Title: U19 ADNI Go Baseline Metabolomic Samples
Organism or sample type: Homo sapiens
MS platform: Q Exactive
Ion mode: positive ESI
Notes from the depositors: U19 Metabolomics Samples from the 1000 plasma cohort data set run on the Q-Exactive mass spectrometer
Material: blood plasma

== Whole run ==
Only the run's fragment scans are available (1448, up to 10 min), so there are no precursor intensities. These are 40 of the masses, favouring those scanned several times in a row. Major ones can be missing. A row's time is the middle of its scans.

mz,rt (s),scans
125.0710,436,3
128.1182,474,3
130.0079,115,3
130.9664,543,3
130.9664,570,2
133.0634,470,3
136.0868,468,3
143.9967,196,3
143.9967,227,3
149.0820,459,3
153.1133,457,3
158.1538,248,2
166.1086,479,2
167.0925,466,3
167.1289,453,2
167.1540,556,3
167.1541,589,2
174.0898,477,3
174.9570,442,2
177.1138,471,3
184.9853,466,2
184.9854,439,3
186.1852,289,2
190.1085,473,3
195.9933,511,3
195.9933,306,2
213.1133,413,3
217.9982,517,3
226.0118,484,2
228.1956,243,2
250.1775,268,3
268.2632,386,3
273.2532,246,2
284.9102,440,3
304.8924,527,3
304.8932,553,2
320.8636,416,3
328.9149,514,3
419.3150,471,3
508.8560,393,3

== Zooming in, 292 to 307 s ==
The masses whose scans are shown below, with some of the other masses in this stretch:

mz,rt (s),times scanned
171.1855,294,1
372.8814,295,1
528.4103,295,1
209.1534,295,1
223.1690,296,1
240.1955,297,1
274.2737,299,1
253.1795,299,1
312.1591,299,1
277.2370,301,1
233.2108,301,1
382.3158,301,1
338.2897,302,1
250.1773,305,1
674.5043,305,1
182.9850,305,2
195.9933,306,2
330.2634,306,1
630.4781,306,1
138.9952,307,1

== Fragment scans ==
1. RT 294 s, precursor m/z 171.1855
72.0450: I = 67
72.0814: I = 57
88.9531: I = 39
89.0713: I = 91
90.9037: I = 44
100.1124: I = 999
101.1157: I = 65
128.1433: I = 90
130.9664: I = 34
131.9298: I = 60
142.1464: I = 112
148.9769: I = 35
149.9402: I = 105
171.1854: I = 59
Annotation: Assigned ions: 128.1433 C8H18N+, 100.1124 C6H14N+, 72.0814 C4H10N+. Likely formula C10H22N2 ([M+H]+, ion C10H23N2+). Estimated probability 0.88.
Structure candidates for C10H22N2 [M+H]+, most likely first: N,N,N',N'-tetraethylethene-1,2-diamine, CCN(C=CN(CC)CC)CC (0.17) | none of these (0.83)

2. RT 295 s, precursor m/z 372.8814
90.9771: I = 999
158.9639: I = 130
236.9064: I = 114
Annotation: Likely inorganic or metal-containing ion. Estimated probability 0.80.

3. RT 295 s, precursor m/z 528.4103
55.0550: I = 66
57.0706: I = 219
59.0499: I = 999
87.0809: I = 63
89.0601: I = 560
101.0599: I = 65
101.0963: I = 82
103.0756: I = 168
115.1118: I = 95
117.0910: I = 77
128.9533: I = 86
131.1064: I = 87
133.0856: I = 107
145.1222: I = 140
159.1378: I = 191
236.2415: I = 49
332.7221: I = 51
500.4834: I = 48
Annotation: Likely formula C26H54O9 ([M+NH4]+, ion C26H58NO9+). Estimated probability 0.79.

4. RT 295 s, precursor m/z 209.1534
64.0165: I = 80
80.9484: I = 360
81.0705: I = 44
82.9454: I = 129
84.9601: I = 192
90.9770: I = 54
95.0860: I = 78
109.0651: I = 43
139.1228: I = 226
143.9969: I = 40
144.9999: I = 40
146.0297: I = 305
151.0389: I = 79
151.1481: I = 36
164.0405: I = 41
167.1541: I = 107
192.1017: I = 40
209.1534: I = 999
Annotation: The ion is C13H21O2+. A better scan would help confirm this. Much of the strong signal is not assigned to this ion.

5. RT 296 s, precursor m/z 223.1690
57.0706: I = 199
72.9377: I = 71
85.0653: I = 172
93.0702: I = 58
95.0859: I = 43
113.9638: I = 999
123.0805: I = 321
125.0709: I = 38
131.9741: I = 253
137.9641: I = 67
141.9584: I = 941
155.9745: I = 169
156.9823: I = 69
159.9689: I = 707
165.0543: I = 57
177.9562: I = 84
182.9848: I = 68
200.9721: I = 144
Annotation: Likely formula C14H22O2 ([M+H]+, ion C14H23O2+). Much of the strong signal is not assigned to this ion.

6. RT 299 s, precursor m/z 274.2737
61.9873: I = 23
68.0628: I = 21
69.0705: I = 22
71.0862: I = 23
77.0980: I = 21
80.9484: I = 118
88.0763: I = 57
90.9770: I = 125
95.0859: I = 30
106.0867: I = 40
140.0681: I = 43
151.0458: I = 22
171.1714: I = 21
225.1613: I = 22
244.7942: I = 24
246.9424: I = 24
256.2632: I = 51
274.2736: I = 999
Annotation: Precursor loses H2O to 256.2632. The ion is C16H36NO2+.

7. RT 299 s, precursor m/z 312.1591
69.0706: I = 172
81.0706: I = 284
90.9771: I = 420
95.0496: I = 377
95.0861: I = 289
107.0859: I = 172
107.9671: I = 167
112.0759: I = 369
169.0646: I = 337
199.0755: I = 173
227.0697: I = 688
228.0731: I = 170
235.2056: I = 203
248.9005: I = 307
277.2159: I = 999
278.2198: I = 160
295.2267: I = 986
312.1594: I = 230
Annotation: Assigned ions: 227.0697 C14H11O3+, 95.0496 C6H7O+. Tentative composition C19H22NO3+.

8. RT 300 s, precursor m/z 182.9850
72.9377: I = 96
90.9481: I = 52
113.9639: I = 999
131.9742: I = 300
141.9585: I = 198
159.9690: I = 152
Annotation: Likely inorganic or metal-containing ion. Estimated probability 0.80.

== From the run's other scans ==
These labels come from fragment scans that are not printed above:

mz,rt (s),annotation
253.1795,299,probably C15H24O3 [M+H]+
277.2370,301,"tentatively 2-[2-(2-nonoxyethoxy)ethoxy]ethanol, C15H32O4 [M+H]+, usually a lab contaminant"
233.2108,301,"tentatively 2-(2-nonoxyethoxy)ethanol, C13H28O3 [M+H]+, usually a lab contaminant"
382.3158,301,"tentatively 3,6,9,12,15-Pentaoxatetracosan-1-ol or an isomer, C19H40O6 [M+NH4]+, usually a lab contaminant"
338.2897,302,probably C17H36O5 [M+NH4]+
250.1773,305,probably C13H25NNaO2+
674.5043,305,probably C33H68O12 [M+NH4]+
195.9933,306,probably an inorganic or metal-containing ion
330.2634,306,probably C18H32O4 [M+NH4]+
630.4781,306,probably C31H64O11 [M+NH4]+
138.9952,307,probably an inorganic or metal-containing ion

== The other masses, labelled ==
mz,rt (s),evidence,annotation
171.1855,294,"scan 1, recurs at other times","probably C10H22N2 [M+H]+ (perhaps background, or a peak's tail)"
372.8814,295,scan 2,probably an inorganic or metal-containing ion
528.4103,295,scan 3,probably C26H54O9 [M+NH4]+
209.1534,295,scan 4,probably C13H21O2+ (the spectrum may be mixed)
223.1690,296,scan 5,probably C14H22O2 [M+H]+ (the spectrum may be mixed)
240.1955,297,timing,probably [M+NH4]+ of the molecule that gives 223.1690 (C14H22O2)
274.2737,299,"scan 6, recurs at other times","probably C16H36NO2+ (perhaps background, or a peak's tail)"
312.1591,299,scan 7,tentatively C19H22NO3+
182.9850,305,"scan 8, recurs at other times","probably an inorganic or metal-containing ion (perhaps background, or a peak's tail)"

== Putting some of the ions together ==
- At 296 s, 2 masses probably come from one molecule, C14H22O2: 223.1690 [M+H]+ and 240.1955 [M+NH4]+.